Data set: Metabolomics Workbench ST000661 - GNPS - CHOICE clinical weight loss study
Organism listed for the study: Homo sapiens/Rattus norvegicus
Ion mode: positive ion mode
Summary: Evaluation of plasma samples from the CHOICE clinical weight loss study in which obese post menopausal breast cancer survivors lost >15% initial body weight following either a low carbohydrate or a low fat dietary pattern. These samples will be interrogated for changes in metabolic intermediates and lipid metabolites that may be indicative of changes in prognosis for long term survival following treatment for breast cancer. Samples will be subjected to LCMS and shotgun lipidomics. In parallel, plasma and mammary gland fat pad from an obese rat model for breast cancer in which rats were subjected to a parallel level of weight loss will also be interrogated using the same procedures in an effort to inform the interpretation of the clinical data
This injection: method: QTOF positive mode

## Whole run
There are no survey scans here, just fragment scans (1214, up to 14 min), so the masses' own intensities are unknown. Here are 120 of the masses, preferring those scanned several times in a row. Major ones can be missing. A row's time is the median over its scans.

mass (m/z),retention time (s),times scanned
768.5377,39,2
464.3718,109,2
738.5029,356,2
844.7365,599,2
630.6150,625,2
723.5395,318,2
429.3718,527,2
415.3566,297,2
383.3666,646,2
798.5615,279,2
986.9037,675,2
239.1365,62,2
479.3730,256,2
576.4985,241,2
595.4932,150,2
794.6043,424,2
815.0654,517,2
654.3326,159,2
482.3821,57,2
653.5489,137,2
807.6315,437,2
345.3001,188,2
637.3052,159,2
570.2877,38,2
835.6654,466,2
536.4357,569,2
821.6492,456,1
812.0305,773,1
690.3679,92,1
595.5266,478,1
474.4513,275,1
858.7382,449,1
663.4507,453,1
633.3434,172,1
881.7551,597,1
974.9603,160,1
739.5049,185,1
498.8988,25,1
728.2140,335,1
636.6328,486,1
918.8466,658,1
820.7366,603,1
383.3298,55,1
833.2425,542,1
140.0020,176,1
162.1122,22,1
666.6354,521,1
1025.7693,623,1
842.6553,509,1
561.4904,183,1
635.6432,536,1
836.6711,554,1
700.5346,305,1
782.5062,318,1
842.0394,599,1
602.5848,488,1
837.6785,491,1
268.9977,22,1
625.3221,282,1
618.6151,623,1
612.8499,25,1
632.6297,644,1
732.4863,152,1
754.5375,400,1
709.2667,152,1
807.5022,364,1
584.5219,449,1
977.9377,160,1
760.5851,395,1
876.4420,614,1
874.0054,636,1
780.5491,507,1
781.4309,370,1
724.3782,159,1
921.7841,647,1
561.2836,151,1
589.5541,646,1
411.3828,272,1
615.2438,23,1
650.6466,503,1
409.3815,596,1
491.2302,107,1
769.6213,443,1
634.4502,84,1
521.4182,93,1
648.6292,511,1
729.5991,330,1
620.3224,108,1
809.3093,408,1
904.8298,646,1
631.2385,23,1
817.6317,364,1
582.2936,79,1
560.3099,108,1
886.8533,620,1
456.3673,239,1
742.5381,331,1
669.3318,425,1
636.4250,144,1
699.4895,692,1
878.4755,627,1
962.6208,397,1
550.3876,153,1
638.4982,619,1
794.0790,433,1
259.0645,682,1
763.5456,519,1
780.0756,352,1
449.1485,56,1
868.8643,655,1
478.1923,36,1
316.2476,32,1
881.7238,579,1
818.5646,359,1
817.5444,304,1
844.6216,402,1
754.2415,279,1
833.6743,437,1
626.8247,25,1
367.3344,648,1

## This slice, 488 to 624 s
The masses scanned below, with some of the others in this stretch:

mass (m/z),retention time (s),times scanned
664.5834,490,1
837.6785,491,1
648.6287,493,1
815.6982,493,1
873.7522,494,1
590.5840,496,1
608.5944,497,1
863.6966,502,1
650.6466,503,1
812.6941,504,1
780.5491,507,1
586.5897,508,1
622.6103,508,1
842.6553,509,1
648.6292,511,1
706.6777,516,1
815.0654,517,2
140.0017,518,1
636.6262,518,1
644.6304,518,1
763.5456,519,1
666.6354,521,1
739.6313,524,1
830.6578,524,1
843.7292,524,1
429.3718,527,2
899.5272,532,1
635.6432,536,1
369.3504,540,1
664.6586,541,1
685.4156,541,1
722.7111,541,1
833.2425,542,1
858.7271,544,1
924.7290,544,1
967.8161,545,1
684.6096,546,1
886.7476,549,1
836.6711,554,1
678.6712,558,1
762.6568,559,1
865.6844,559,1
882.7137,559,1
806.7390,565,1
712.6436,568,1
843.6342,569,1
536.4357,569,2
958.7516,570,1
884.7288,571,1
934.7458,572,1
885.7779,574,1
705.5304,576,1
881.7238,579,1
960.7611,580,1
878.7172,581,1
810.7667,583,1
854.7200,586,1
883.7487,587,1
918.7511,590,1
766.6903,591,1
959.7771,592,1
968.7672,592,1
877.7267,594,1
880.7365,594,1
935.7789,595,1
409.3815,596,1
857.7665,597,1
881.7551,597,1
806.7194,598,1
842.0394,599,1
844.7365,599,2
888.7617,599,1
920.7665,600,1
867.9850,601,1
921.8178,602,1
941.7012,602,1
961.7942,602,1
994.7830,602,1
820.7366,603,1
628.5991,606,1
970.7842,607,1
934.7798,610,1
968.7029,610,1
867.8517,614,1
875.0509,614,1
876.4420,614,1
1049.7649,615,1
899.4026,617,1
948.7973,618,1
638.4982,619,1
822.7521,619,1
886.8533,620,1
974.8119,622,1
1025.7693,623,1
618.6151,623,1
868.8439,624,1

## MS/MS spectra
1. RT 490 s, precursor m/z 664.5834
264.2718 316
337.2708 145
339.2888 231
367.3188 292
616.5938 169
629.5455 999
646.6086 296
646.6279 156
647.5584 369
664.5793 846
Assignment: Lipid: DG 38:3 (C41H74O5, [M+NH4]+). Sum composition; the individual chains are not resolved.
Peak assignments: 339.2888 C21H39O3+ | 367.3188 C23H43O3+ | 647.5584 C41H75O5+ (NH3 lost)

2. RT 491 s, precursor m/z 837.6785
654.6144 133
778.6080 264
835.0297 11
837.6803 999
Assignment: C47H95N2NaO6P+; most likely C47H95N2O6P as [M+Na]+. No structure assigned.
Peak assignments: 778.6080 C44H86NNaO6P+ (C3H9N lost) | 837.6803 C47H95N2NaO6P+ precursor

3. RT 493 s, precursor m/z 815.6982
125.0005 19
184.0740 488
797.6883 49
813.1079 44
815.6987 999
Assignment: Comes out with scan 2, and the two masses fit one molecule, C47H95N2O6P, as [M+Na]+ there and [M+H]+ here. Lipid: SM 42:1;O2 (C47H95N2O6P, [M+H]+). Sum composition; the individual chains are not resolved.
Peak assignments: 184.0740 C5H15NO4P+ | 797.6883 C47H94N2O5P+ (H2O lost) | 815.6987 C47H96N2O6P+ precursor

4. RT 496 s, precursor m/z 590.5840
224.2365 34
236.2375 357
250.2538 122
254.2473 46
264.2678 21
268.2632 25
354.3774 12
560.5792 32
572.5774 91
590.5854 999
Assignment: Tentatively the lipid Cer 39:1;O2 (C39H77NO3, [M+H-H2O]+).
Peak assignments: 224.2365 C15H30N+ | 236.2375 C16H30N+ | 250.2538 C17H32N+ | 254.2473 C16H32NO+ | 264.2678 C18H34N+ | 268.2632 C17H34NO+ | 560.5792 C38H74NO+ (CH2O lost) | 572.5774 C39H74NO+ (H2O lost) | 590.5854 C39H76NO2+ precursor

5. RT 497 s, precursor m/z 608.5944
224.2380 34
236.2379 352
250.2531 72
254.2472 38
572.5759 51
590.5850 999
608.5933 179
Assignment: Comes out with scan 4, and together they fit one molecule, C39H77NO3, as [M+H-H2O]+ there and [M+H]+ here. Tentatively the lipid Cer 39:1;O2 (C39H77NO3, [M+H]+).
Peak assignments: 236.2379 C16H30N+ | 250.2531 C17H32N+ | 572.5759 C39H74NO+ (2 H2O lost) | 590.5850 C39H76NO2+ (H2O lost) | 608.5933 C39H78NO3+ precursor

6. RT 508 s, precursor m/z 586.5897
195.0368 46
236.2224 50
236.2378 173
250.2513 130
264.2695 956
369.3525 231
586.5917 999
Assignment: Tentative composition C40H76NO+. Another ion of the same compound would help confirm this.
Peak assignments: 236.2378 C16H30N+ | 264.2695 C18H34N+ | 586.5917 C40H76NO+ precursor

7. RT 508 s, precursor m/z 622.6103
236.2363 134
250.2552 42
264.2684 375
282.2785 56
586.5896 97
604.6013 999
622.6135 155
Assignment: [M+H]+ of Cer 40:1;O2, C40H79NO3 (rule-based lipid annotation). Sum composition; the individual chains are not resolved.
Peak assignments: 236.2363 C16H30N+ | 250.2552 C17H32N+ | 264.2684 C18H34N+ | 282.2785 C18H36NO+ | 586.5896 C40H76NO+ (2 H2O lost) | 604.6013 C40H78NO2+ (H2O lost) | 622.6135 C40H80NO3+ precursor

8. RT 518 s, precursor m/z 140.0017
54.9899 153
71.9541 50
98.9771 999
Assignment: Reads as inorganic or metal-containing ion.

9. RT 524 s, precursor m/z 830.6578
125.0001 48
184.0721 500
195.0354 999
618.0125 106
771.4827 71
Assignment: Lipid: PC 39:1 (C47H92NO8P, [M+H]+).
Peak assignments: 125.0001 C2H6O4P+

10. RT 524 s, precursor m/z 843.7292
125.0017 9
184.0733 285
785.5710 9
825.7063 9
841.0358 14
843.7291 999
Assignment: [M+H]+ of SM 44:1;O2, C49H99N2O6P (rule-based lipid annotation). Only the total of carbons and double bonds is known.
Peak assignments: 184.0733 C5H15NO4P+ | 843.7291 C49H100N2O6P+ precursor

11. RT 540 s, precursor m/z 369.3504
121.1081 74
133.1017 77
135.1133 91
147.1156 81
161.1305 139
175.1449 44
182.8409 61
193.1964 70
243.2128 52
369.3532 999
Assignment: Ion formula C27H45+; adduct and structure open. May be an in-source fragment.

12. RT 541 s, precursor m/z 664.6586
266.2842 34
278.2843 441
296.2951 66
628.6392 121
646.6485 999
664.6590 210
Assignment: Ion formula C43H86NO3+; adduct and structure open.
Peak assignments: 278.2843 C19H36N+ | 296.2951 C19H38NO+ | 628.6392 C43H82NO+ (2 H2O lost) | 646.6485 C43H84NO2+ (H2O lost) | 664.6590 C43H86NO3+ precursor

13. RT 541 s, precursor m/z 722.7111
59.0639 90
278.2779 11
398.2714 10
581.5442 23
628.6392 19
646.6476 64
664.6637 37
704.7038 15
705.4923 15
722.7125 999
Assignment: Precursor loses H2O to 704.7038.

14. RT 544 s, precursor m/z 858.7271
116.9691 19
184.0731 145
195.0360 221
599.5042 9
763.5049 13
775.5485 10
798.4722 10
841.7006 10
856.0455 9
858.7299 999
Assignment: Level 3: PC O-42:1 | C50H100NO7P | [M+H]+.
Peak assignments: 184.0731 C5H15NO4P+ | 841.7006 C50H98O7P+ (NH3 lost) | 858.7299 C50H101NO7P+ precursor

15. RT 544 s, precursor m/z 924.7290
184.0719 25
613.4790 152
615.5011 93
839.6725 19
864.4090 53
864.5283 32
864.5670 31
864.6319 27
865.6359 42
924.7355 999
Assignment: Tentative composition C55H99NNaO8+. Another ion of the same compound would help confirm this.
Peak assignments: 613.4790 C37H66NaO5+ | 924.7355 C55H99NNaO8+ precursor

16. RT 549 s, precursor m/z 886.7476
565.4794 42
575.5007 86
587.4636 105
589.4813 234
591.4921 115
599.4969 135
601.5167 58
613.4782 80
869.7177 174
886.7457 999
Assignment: Ion formula C55H100NO7+; adduct and structure open. Likely class: Glycerolipids.
Peak assignments: 575.5007 C37H67O4+ | 589.4813 C37H65O5+ | 599.4969 C38H65NO4+• | 601.5167 C39H69O4+ | 886.7457 C55H100NO7+ precursor

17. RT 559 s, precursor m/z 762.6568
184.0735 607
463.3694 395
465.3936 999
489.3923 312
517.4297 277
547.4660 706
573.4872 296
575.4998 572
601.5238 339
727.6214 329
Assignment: The ion is best explained as C47H88NO6+.
Peak assignments: 463.3694 C28H49NO4+• | 465.3936 C29H53O4+ | 489.3923 C31H53O4+ | 517.4297 C33H57O4+ | 573.4872 C37H65O4+ | 601.5238 C39H69O4+ | 727.6214 C47H83O5+ (H2O + NH3 lost)

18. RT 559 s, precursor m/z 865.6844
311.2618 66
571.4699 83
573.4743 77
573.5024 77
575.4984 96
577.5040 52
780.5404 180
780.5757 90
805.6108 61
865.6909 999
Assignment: Tentative composition C55H93O7+. Another ion of the same compound would help confirm this.

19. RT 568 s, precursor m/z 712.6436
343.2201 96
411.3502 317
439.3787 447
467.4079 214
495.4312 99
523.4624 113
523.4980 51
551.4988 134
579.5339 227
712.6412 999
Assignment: Ion formula C43H86NO6+; adduct and structure open. This scan alone may not settle the call.
Peak assignments: 411.3502 C25H47O4+ | 439.3787 C27H51O4+ | 467.4079 C29H55O4+ | 579.5339 C37H71O4+ | 712.6412 C43H86NO6+ precursor

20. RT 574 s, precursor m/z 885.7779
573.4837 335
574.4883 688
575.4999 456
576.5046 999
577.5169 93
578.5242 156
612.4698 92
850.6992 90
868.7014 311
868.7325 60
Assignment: Tentative composition C57H103O6+. What was isolated is the M+2 isotope of that ion.

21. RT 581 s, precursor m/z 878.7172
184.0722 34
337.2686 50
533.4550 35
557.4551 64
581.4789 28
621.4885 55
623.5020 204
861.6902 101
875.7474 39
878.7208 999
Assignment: C56H96NO6+; most likely C56H92O6 as [M+NH4]+. No structure assigned.
Peak assignments: 533.4550 C34H61O4+ | 557.4551 C36H61O4+ | 581.4789 C35H65O6+ | 621.4885 C41H65O4+ | 623.5020 C41H67O4+ | 878.7208 C56H96NO6+ precursor

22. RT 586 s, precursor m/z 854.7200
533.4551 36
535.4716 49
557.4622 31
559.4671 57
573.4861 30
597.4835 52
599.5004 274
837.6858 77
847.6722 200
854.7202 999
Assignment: Ion formula C54H96NO6+; adduct and structure open. Likely class: Glycerolipids.
Peak assignments: 533.4551 C34H61O4+ | 535.4716 C34H63O4+ | 573.4861 C37H65O4+ | 599.5004 C39H67O4+ | 854.7202 C54H96NO6+ precursor

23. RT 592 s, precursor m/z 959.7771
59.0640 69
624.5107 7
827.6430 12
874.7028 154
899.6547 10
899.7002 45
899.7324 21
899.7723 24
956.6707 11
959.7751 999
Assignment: Ion formula C61H103N2O6+; adduct and structure open. Another ion of the same compound would help confirm this.
Peak assignments: 874.7028 C60H92NO3+ | 899.7002 C58H93NO6+• | 899.7324 C58H95N2O5+ (C3H8O lost) | 899.7723 C60H101NO4+• | 959.7751 C61H103N2O6+ precursor

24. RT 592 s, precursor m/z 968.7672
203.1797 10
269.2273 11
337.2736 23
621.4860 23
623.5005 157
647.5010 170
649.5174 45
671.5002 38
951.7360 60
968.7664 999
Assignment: Ion formula C63H102NO6+; adduct and structure open.
Peak assignments: 203.1797 C15H23+ | 269.2273 C20H29+ | 337.2736 C21H37O3+ | 621.4860 C41H65O4+ | 623.5005 C41H67O4+ | 647.5010 C43H67O4+ | 649.5174 C43H69O4+ | 671.5002 C45H67O4+ | 968.7664 C63H102NO6+ precursor

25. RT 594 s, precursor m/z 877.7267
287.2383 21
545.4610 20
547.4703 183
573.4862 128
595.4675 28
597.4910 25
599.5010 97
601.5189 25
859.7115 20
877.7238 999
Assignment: Tentative composition C57H97O6+.
Peak assignments: 287.2383 C20H31O+ | 545.4610 C35H61O4+ | 547.4703 C35H63O4+ | 573.4862 C37H65O4+ | 597.4910 C39H65O4+ | 599.5010 C39H67O4+ | 601.5189 C39H69O4+ | 877.7238 C57H97O6+ precursor

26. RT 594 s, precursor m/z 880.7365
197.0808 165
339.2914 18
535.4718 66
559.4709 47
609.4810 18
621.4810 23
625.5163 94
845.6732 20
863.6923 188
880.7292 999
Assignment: No annotation.

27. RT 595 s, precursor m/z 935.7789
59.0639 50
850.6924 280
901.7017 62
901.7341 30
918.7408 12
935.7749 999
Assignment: Tentative composition C59H103N2O6+. Another ion of the same compound would help confirm this.
Peak assignments: 850.6924 C54H92NO6+ (C5H11N lost) | 901.7341 C58H97N2O5+ | 935.7749 C59H103N2O6+ precursor

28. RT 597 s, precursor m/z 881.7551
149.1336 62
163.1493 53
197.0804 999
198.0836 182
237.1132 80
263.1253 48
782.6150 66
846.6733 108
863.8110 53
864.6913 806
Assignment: Tentative composition C57H101O6+. Another ion of the same compound would help confirm this.

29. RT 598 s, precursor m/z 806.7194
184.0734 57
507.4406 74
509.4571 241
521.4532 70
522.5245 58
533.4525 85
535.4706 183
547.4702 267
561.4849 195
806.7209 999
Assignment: Ion formula C50H96NO6+; adduct and structure open.
Peak assignments: 507.4406 C32H59O4+ | 509.4571 C32H61O4+ | 522.5245 C34H68NO2+ | 535.4706 C34H63O4+ | 547.4702 C35H63O4+ | 561.4849 C36H65O4+ | 806.7209 C50H96NO6+ precursor

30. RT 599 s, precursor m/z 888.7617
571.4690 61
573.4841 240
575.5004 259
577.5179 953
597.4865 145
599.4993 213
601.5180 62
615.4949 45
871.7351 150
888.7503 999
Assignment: Tentative composition C55H102NO7+.
Peak assignments: 571.4690 C37H63O4+ | 575.5004 C37H67O4+ | 577.5179 C37H69O4+ | 601.5180 C39H69O4+ | 615.4949 C39H67O5+ | 871.7351 C55H99O7+ (NH3 lost)

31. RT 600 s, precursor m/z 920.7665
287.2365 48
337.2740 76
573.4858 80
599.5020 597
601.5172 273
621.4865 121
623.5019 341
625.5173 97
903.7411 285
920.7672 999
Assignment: Lipid: TG 56:8 (C59H98O6, [M+NH4]+). Sum composition; the individual chains are not resolved.
Peak assignments: 287.2365 C20H31O+ | 337.2740 C21H37O3+ | 573.4858 C37H65O4+ | 599.5020 C39H67O4+ | 601.5172 C39H69O4+ | 621.4865 C41H65O4+ | 623.5019 C41H67O4+ | 625.5173 C41H69O4+ | 903.7411 C59H99O6+ (NH3 lost) | 920.7672 C59H102NO6+ precursor

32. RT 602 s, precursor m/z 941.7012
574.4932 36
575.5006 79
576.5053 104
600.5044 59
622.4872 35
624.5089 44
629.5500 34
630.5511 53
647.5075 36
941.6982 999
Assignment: Comes out with scan 31, and together they fit one molecule, C59H98O6, as [M+NH4]+ there and [M+K]+ here. The ion is then C59H98KO6+.
Peak assignments: 576.5053 C39H69K+• | 600.5044 C41H69K+• | 622.4872 C43H67K+• | 629.5500 C41H73O4+ | 630.5511 C43H75K+• | 941.6982 C59H98KO6+ precursor

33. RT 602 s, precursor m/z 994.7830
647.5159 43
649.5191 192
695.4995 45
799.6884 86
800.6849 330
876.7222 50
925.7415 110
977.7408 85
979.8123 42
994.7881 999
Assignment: [M+NH4]+ of TG 62:13, C65H100O6 (rule-based lipid annotation). Only the total of carbons and double bonds is known.
Peak assignments: 647.5159 C47H67O+ | 649.5191 C43H69O4+ | 799.6884 C51H91O6+ | 876.7222 C60H94NO3+ | 994.7881 C65H104NO6+ precursor

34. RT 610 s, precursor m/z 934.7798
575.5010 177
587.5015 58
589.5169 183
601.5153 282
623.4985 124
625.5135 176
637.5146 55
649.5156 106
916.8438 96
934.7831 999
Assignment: Level 3: TG 57:8 | C60H100O6 | [M+NH4]+.
Peak assignments: 575.5010 C37H67O4+ | 587.5015 C38H67O4+ | 589.5169 C38H69O4+ | 649.5156 C43H69O4+ | 934.7831 C60H104NO6+ precursor

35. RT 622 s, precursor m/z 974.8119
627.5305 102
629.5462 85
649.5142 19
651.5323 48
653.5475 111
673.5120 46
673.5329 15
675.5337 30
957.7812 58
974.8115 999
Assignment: Ion formula C63H108NO6+; adduct and structure open.
Peak assignments: 651.5323 C43H71O4+ | 653.5475 C43H73O4+ | 673.5120 C44H67NO4+• | 673.5329 C41H71NO6+• | 675.5337 C45H71O4+ | 974.8115 C63H108NO6+ precursor

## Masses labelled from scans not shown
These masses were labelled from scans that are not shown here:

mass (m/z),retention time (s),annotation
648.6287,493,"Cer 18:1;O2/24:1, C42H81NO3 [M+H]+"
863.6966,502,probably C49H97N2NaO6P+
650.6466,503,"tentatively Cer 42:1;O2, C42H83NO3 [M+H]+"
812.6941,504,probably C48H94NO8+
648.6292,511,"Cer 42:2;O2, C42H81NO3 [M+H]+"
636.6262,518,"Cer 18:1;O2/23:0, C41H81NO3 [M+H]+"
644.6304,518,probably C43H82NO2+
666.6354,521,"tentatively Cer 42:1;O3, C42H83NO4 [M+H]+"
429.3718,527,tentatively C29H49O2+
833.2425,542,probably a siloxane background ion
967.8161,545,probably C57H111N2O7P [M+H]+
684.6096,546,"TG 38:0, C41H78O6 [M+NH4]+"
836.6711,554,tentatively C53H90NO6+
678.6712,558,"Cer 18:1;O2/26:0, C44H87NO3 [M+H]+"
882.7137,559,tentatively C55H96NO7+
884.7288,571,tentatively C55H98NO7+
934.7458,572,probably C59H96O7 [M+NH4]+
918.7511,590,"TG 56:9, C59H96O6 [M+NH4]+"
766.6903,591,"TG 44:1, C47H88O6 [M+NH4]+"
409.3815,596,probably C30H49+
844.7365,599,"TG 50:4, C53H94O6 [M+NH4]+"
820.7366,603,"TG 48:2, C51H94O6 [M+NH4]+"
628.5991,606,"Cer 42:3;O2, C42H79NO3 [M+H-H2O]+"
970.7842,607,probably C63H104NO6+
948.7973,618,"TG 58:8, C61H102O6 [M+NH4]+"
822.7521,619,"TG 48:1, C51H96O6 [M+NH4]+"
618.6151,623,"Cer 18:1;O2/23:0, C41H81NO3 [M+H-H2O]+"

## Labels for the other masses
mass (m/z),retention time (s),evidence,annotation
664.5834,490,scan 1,"DG 38:3, C41H74O5 [M+NH4]+"
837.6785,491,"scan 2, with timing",probably [M+Na]+ of the molecule that gives 815.6982 (SM 42:1;O2)
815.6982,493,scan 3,"SM 42:1;O2, C47H95N2O6P [M+H]+"
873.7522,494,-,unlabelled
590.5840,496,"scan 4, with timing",probably [M+H-H2O]+ of the molecule that gives 608.5944 (tentatively Cer 39:1;O2)
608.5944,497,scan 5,"tentatively Cer 39:1;O2, C39H77NO3 [M+H]+"
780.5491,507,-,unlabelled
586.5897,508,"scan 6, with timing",probably [M+H-2H2O]+ of the molecule that gives 622.6103 (Cer 40:1;O2)
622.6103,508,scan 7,"Cer 40:1;O2, C40H79NO3 [M+H]+"
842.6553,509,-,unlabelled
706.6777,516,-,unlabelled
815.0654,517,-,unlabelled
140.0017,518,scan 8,probably an inorganic or metal-containing ion
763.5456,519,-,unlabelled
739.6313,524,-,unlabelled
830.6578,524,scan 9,"PC 39:1, C47H92NO8P [M+H]+"
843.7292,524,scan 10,"SM 44:1;O2, C49H99N2O6P [M+H]+"
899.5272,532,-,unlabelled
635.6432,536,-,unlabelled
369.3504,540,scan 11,probably C27H45+
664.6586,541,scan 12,C43H86NO3+
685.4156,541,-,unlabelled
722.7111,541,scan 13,unlabelled
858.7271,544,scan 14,"PC O-42:1, C50H100NO7P [M+H]+"
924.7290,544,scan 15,tentatively C55H99NNaO8+
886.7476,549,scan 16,C55H100NO7+
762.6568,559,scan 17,C47H88NO6+
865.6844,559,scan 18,tentatively C55H93O7+
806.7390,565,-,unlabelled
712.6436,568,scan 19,probably C43H86NO6+
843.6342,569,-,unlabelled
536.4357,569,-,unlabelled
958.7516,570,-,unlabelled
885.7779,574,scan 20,perhaps an isotope peak of C57H103O6+
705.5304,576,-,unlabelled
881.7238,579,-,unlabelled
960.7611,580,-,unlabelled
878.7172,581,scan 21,probably C56H92O6 [M+NH4]+
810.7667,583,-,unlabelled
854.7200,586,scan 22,C54H96NO6+
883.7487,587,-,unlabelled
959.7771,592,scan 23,probably C61H103N2O6+
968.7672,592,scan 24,C63H102NO6+
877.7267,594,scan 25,tentatively C57H97O6+
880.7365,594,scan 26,unlabelled
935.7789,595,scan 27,tentatively C59H103N2O6+
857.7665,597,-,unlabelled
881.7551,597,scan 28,tentatively C57H101O6+
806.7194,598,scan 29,C50H96NO6+
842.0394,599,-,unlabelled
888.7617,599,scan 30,tentatively C55H102NO7+
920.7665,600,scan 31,"TG 56:8, C59H98O6 [M+NH4]+"
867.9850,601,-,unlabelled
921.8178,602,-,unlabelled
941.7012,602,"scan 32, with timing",probably [M+K]+ of the molecule that gives 920.7665 (TG 56:8)
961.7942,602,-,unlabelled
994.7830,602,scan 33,"TG 62:13, C65H100O6 [M+NH4]+"
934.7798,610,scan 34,"TG 57:8, C60H100O6 [M+NH4]+"
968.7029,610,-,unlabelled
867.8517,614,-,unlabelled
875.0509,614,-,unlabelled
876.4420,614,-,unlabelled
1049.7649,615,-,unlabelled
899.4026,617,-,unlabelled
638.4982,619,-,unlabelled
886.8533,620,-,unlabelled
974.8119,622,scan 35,C63H108NO6+
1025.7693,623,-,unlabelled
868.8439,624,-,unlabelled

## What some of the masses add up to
- At 493 s, 2 masses probably come from one molecule, SM 42:1;O2 (C47H95N2O6P): 815.6982 [M+H]+ and 837.6785 [M+Na]+.
- At 497 s, 2 masses probably come from one molecule, tentatively Cer 39:1;O2 (C39H77NO3): 608.5944 [M+H]+ and 590.5840 [M+H-H2O]+.
- At 508 s, 2 masses probably come from one molecule, Cer 40:1;O2 (C40H79NO3): 622.6103 [M+H]+ and 586.5897 [M+H-2H2O]+.
- At 600 s, 2 masses probably come from one molecule, TG 56:8 (C59H98O6): 920.7665 [M+NH4]+ and 941.7012 [M+K]+.